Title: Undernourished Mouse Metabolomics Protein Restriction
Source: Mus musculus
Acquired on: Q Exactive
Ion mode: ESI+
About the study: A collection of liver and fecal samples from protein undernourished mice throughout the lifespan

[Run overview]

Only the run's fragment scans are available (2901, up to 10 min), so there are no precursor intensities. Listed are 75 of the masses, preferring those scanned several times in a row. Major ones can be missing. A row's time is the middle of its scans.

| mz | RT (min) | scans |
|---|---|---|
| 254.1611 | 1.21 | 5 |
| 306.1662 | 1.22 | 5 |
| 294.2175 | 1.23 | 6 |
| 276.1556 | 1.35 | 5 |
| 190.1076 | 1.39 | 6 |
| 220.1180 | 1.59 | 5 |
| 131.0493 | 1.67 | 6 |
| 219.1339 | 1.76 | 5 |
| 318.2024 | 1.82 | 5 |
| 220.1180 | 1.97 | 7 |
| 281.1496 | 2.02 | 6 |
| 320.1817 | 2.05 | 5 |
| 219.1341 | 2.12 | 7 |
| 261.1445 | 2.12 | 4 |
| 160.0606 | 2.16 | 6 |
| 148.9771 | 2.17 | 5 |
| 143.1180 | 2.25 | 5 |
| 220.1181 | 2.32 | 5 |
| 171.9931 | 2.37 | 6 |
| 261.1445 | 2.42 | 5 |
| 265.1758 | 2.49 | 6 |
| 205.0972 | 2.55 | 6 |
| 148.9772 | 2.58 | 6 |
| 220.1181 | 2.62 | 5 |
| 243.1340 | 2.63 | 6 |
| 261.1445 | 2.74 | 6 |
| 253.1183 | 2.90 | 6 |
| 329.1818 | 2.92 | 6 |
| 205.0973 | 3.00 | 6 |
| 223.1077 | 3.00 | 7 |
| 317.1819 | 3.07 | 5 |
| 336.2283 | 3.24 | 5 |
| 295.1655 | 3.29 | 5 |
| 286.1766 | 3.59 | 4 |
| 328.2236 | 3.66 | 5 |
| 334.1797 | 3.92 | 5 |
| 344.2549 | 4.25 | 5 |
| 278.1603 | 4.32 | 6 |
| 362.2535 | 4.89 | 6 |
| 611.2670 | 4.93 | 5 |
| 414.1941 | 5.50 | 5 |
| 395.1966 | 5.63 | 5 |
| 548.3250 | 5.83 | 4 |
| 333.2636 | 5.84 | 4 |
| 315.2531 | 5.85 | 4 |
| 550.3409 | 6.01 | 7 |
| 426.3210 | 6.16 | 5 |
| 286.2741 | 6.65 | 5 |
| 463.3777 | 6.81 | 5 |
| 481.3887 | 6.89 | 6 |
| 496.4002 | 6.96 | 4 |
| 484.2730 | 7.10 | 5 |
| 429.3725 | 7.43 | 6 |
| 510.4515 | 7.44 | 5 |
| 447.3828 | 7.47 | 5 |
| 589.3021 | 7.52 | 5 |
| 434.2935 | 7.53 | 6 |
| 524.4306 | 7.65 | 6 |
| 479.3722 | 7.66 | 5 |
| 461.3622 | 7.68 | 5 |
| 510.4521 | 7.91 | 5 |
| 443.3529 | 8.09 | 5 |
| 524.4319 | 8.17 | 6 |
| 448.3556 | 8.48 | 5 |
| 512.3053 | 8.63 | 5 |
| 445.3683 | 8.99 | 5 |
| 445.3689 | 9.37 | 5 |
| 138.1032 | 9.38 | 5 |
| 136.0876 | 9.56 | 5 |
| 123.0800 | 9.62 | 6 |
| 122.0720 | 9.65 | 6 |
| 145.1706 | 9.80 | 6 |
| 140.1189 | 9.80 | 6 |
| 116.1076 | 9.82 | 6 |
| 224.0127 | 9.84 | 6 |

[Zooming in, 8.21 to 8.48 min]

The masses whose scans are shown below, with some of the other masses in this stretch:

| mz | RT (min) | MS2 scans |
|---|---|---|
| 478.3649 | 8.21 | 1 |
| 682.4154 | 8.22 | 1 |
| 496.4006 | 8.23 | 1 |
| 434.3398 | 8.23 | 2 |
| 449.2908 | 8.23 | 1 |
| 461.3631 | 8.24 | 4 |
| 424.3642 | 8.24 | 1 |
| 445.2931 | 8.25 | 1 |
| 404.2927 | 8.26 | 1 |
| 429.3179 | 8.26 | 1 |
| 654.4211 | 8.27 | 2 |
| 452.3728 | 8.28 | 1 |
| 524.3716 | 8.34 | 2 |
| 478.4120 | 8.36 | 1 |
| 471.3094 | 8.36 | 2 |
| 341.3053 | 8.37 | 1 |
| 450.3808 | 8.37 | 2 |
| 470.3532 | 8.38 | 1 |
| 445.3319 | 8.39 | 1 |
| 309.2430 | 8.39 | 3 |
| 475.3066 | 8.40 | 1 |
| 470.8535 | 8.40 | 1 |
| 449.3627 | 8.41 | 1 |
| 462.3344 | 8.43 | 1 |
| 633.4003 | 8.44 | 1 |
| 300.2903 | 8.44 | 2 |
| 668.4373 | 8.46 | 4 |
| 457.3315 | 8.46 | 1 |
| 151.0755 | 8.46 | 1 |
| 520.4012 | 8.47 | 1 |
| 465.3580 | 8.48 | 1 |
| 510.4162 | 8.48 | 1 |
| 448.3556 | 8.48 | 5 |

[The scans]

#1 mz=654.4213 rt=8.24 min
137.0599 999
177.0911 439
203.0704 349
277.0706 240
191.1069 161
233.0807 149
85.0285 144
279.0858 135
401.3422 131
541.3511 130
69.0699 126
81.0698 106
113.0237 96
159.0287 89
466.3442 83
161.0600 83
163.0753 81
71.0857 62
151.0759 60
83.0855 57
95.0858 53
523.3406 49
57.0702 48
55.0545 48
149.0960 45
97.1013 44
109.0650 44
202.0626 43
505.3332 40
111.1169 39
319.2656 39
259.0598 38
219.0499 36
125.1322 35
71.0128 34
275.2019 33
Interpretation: Low-mass fragments fit 151.0759 C9H11O2+, 113.0237 C5H5O3+, 95.0858 C7H11+, 85.0285 C4H5O2+, 83.0855 C6H11+, 81.0698 C6H9+, 71.0857 C5H11+, 69.0699 C5H9+.

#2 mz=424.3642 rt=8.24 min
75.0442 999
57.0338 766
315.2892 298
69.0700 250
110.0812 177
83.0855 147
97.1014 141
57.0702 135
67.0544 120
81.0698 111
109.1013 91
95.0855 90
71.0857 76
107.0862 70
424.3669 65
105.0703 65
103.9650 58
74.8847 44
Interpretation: Likely formula C22H46O6 ([M+NH4]+, ion C22H50NO6+). (p = 0.76).
Ranked candidates for C22H46O6 [M+NH4]+:
  3-[16-(2,3-dihydroxypropoxy)hexadecoxy]propane-1,2-diol, OCC(O)COCCCCCCCCCCCCCCCCOCC(O)CO: 26%
  something else: 74%
Assigned peaks:
  57.0338 = C3H5O+
  57.0702 = C4H9+
  67.0544 = C5H7+
  69.0700 = C5H9+
  71.0857 = C5H11+
  75.0442 = C3H7O2+
  81.0698 = C6H9+
  83.0855 = C6H11+
  95.0855 = C7H11+
  97.1014 = C7H13+
  105.0703 = C8H9+
  107.0862 = C8H11+
  109.1013 = C8H13+
  315.2892 = C19H39O3+
  424.3669 = C22H50NO6+ (precursor)

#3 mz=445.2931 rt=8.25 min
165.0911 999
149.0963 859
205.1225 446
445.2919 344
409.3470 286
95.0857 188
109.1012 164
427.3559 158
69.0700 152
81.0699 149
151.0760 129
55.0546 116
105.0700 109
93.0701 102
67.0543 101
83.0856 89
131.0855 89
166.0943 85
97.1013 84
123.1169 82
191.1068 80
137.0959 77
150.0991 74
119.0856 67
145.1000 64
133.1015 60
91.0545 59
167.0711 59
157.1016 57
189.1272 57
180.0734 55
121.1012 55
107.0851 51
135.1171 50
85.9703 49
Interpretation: Appears at about the same time as scan 2, and the two masses fit one molecule, C22H46O6, as [M+NH4]+ there and [M+K]+ here. The ion is then C22H46KO6+.
Assigned peaks:
  55.0546 = C4H7+
  67.0543 = C5H7+
  69.0700 = C5H9+
  81.0699 = C6H9+
  83.0856 = C6H11+
  91.0545 = C7H7+
  93.0701 = C7H9+
  95.0857 = C7H11+
  97.1013 = C7H13+
  105.0700 = C8H9+
  107.0851 = C8H11+
  109.1012 = C8H13+
  119.0856 = C9H11+
  121.1012 = C9H13+
  123.1169 = C9H15+
  131.0855 = C10H11+
  133.1015 = C10H13+
  135.1171 = C10H15+
  137.0959 = C9H13O+
  149.0963 = C10H13O+
  151.0760 = C9H11O2+
  157.1016 = C12H13+
  165.0911 = C10H13O2+
  189.1272 = C13H17O+
  445.2919 = C22H46KO6+ (precursor)

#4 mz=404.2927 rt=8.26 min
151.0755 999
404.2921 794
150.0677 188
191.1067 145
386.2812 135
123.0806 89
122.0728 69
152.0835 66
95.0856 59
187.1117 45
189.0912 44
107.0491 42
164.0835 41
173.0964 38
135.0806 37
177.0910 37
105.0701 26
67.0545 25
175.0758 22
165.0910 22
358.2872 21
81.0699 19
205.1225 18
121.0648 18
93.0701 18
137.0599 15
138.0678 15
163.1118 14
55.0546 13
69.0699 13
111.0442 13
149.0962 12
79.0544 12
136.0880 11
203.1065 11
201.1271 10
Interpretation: Neutral losses: H2O to 386.2812. Tentative formulas, best first: C21H43NO4P+ 0.52; C23H38N3O3+ 0.31. The first would be C21H42NO4P as [M+H]+. Assuming C21H43NO4P+: peaks explained: 386.2812 C21H41NO3P+, 187.1117 C13H15O+, 123.0806 C8H11O+, 107.0491 C7H7O+, 95.0856 C7H11+.

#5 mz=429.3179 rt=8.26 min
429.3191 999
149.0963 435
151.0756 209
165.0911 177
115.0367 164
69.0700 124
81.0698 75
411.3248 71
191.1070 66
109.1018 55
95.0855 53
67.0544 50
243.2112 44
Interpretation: Likely formula C22H46O6 ([M+Na]+, ion C22H46NaO6+). This ion alone may not settle the call. (p = 0.71).
Assigned peaks:
  67.0544 = C5H7+
  69.0700 = C5H9+
  81.0698 = C6H9+
  95.0855 = C7H11+
  109.1018 = C8H13+
  115.0367 = C3H8NaO3+
  149.0963 = C10H13O+
  151.0756 = C9H11O2+
  165.0911 = C10H13O2+
  429.3191 = C22H46NaO6+ (precursor)

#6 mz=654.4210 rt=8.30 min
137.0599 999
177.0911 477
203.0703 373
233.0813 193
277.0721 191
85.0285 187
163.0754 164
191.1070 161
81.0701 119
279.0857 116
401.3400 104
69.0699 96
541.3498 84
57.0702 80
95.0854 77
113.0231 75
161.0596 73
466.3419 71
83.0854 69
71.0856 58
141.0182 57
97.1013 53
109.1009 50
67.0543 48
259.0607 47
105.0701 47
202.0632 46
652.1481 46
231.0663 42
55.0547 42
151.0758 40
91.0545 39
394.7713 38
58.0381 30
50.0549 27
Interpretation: Low-mass fragments fit 141.0182 C6H5O4+, 113.0231 C5H5O3+, 109.1009 C8H13+, 97.1013 C7H13+, 95.0854 C7H11+, 85.0285 C4H5O2+, 83.0854 C6H11+, 81.0701 C6H9+, 71.0856 C5H11+, 69.0699 C5H9+, 57.0702 C4H9+.

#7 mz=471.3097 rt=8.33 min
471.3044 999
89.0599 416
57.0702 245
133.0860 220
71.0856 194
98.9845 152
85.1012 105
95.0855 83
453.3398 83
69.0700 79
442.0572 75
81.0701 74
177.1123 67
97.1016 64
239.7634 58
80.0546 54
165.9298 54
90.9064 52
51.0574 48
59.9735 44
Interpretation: Low-mass fragments fit 133.0860 C6H13O3+, 97.1016 C7H13+, 95.0855 C7H11+, 89.0599 C4H9O2+, 85.1012 C6H13+, 81.0701 C6H9+, 71.0856 C5H11+, 69.0700 C5H9+, 57.0702 C4H9+.

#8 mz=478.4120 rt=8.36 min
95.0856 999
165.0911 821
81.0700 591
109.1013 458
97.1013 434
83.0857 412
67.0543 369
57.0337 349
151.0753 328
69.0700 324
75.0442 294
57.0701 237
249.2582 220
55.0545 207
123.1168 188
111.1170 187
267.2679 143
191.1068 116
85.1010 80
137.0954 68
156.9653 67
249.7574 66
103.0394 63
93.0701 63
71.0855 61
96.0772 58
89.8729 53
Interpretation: Low-mass fragments fit 123.1168 C9H15+, 111.1170 C8H15+, 109.1013 C8H13+, 103.0394 C4H7O3+, 97.1013 C7H13+, 95.0856 C7H11+, 93.0701 C7H9+, 85.1010 C6H13+, 83.0857 C6H11+, 81.0700 C6H9+, 75.0442 C3H7O2+, 71.0855 C5H11+, 69.0700 C5H9+, 67.0543 C5H7+, 57.0701 C4H9+, 57.0337 C3H5O+, 55.0545 C4H7+. Tentative formulas, best first: C26H56NO6+ 0.47.

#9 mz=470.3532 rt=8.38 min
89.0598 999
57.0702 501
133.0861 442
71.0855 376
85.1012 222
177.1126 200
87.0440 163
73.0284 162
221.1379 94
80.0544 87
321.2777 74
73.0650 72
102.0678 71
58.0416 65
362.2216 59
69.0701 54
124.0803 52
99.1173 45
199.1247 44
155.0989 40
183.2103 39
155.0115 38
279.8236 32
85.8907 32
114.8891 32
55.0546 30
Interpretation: Low-mass fragments fit 133.0861 C6H13O3+, 89.0598 C4H9O2+, 87.0440 C4H7O2+, 85.1012 C6H13+, 73.0650 C4H9O+, 73.0284 C3H5O2+, 71.0855 C5H11+, 69.0701 C5H9+, 57.0702 C4H9+.

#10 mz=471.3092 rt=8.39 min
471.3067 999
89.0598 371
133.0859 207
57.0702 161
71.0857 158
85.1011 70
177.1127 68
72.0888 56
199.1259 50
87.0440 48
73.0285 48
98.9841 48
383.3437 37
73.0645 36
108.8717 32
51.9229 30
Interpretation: Likely formula C24H48O6 ([M+K]+, ion C24H48KO6+). This ion alone may not settle the call. (p = 0.81).
Assigned peaks:
  57.0702 = C4H9+
  71.0857 = C5H11+
  73.0285 = C3H5O2+
  73.0645 = C4H9O+
  85.1011 = C6H13+
  87.0440 = C4H7O2+
  98.9841 = C2H4KO2+
  471.3067 = C24H48KO6+ (precursor)

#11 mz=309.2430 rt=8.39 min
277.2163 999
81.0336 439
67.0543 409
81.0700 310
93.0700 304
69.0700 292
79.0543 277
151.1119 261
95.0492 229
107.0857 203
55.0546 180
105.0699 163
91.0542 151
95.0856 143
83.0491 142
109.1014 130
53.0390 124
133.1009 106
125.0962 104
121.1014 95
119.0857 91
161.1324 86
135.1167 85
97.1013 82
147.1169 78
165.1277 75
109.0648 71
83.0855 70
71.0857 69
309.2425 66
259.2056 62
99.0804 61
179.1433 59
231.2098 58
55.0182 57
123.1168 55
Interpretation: A weak lead: FA 18:3;O methyl ester, C19H32O3, [M+H]+. (p = 0.63).
Assigned peaks:
  53.0390 = C4H5+
  55.0182 = C3H3O+
  55.0546 = C4H7+
  67.0543 = C5H7+
  69.0700 = C5H9+
  71.0857 = C5H11+
  79.0543 = C6H7+
  81.0336 = C5H5O+
  81.0700 = C6H9+
  83.0491 = C5H7O+
  83.0855 = C6H11+
  91.0542 = C7H7+
  93.0700 = C7H9+
  95.0492 = C6H7O+
  95.0856 = C7H11+
  97.1013 = C7H13+
  99.0804 = C6H11O+
  105.0699 = C8H9+
  107.0857 = C8H11+
  109.0648 = C7H9O+
  109.1014 = C8H13+
  119.0857 = C9H11+
  121.1014 = C9H13+
  123.1168 = C9H15+
  125.0962 = C8H13O+
  133.1009 = C10H13+
  135.1167 = C10H15+
  147.1169 = C11H15+
  151.1119 = C10H15O+
  161.1324 = C12H17+
  165.1277 = C11H17O+
  179.1433 = C12H19O+
  231.2098 = C17H27+
  259.2056 = C18H27O+
  277.2163 = C18H29O2+
  309.2425 = C19H33O3+ (precursor)

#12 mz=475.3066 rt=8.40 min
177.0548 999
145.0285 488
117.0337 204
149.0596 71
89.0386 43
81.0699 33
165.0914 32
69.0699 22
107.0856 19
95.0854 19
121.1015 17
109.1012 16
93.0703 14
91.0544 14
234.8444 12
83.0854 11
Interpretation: [M+H]+ of C28H42O6; a weak lead is COc1cc(C=CC(=O)OCCCCCCCCC=CCCCCCCCC(=O)O)ccc1O or something close to it. (p = 0.51). Likely class: Cinnamic acids and derivatives.
Ranked candidates for C28H42O6 [M+H]+:
  COc1cc(C=CC(=O)OCCCCCCCCC=CCCCCCCCC(=O)O)ccc1O: 24%
  COC(=O)C=CCCCCCCCCCCCCCCOC(=O)C=Cc1ccc(O)c(OC)c1: 12%
  CCCCCCC(CC=CCCCCCCCC(=O)O)OC(=O)C=Cc1ccc(O)c(OC)c1: 7%
  something else: 57%
Assigned peaks:
  89.0386 = C7H5+
  117.0337 = C8H5O+
  145.0285 = C9H5O2+
  149.0596 = C9H9O2+
  177.0548 = C10H9O3+

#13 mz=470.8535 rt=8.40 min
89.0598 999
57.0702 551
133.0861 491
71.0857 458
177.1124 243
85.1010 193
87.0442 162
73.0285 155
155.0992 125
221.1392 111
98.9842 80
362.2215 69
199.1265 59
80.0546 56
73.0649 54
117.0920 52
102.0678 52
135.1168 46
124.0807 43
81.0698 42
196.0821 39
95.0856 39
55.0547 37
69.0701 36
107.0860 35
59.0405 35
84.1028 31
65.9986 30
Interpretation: Low-mass fragments fit 133.0861 C6H13O3+, 89.0598 C4H9O2+, 87.0442 C4H7O2+, 85.1010 C6H13+, 73.0649 C4H9O+, 73.0285 C3H5O2+, 71.0857 C5H11+, 57.0702 C4H9+.

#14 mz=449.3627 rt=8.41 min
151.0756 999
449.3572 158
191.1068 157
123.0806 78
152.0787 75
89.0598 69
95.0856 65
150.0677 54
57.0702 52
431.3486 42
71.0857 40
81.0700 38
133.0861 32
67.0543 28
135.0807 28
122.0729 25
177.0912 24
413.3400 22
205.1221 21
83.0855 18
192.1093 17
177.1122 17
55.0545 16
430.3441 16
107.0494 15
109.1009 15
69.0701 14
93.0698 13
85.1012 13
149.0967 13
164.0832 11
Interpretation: The ion is C28H49O4+. A better scan would help confirm this. (p = 0.96).
Assigned peaks:
  57.0702 = C4H9+
  71.0857 = C5H11+
  95.0856 = C7H11+
  123.0806 = C8H11O+
  151.0756 = C9H11O2+
  191.1068 = C12H15O2+
  449.3572 = C28H49O4+ (precursor)

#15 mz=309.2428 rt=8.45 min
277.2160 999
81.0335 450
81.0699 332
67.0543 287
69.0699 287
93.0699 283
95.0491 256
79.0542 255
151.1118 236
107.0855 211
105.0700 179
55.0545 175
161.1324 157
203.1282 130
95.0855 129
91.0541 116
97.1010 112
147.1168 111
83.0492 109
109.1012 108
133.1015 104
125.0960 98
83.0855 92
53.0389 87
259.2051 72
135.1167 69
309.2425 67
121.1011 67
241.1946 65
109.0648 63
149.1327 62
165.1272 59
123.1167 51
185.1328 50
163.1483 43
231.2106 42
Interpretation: A weak lead: FA 18:3;O methyl ester, C19H32O3, [M+H]+. (p = 0.63).
Assigned peaks:
  53.0389 = C4H5+
  55.0545 = C4H7+
  67.0543 = C5H7+
  69.0699 = C5H9+
  79.0542 = C6H7+
  81.0335 = C5H5O+
  81.0699 = C6H9+
  83.0492 = C5H7O+
  83.0855 = C6H11+
  91.0541 = C7H7+
  93.0699 = C7H9+
  95.0491 = C6H7O+
  95.0855 = C7H11+
  97.1010 = C7H13+
  105.0700 = C8H9+
  107.0855 = C8H11+
  109.0648 = C7H9O+
  109.1012 = C8H13+
  121.1011 = C9H13+
  123.1167 = C9H15+
  125.0960 = C8H13O+
  133.1015 = C10H13+
  135.1167 = C10H15+
  147.1168 = C11H15+
  149.1327 = C11H17+
  151.1118 = C10H15O+
  161.1324 = C12H17+
  163.1483 = C12H19+
  165.1272 = C11H17O+
  231.2106 = C17H27+
  241.1946 = C18H25+
  259.2051 = C18H27O+
  277.2160 = C18H29O2+
  309.2425 = C19H33O3+ (precursor)

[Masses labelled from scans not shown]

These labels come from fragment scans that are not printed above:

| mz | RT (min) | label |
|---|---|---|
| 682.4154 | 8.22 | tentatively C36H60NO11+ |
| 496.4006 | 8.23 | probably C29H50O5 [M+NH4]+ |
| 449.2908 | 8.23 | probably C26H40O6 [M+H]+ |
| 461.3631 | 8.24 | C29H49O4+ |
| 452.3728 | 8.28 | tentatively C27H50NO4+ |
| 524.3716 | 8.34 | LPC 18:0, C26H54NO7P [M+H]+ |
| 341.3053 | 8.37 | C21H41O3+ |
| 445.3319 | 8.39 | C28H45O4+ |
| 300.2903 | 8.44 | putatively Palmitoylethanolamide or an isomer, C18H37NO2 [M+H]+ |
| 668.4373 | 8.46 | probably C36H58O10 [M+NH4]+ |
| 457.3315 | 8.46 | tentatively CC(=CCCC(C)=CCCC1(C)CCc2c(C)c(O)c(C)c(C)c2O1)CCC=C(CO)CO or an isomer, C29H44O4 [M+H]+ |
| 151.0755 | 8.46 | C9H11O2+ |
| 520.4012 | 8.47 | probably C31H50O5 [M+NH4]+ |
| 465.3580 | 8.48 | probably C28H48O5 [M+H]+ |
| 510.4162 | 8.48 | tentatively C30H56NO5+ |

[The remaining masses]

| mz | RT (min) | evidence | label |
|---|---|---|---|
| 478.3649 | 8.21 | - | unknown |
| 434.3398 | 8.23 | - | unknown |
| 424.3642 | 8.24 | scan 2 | probably C22H46O6 [M+NH4]+ |
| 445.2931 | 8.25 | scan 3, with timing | probably [M+K]+ of the molecule that gives 424.3642 (C22H46O6) |
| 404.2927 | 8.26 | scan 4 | unknown |
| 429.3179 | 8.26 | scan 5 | probably C22H46O6 [M+Na]+ |
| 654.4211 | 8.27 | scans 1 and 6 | unknown |
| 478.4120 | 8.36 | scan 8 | unknown |
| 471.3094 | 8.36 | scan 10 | probably C24H48O6 [M+K]+ |
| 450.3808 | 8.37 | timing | probably [M+NH4]+ of the molecule that gives 471.3094 (C24H48O6) |
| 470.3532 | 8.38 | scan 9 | unknown |
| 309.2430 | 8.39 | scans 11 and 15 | tentatively FA 18:3;O methyl ester, C19H32O3 [M+H]+ |
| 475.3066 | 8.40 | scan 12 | tentatively COc1cc(C=CC(=O)OCCCCCCCCC=CCCCCCCCC(=O)O)ccc1O or an isomer, C28H42O6 [M+H]+ |
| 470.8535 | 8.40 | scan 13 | unknown |
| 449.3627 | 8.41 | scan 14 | probably C28H49O4+ |
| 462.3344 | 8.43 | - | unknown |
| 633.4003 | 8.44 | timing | probably [M+H-H2O]+ of the molecule that gives 668.4373 (C36H58O10) |
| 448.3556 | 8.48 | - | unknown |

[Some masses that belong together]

- At 8.24 min, 2 masses probably come from one molecule, C22H46O6: 424.3642 [M+NH4]+ and 445.2931 [M+K]+.
- At 8.36 min, 2 masses probably come from one molecule, C24H48O6: 471.3094 [M+K]+ and 450.3808 [M+NH4]+.
- At 8.46 min, 2 masses probably come from one molecule, C36H58O10: 668.4373 [M+NH4]+ and 633.4003 [M+H-H2O]+.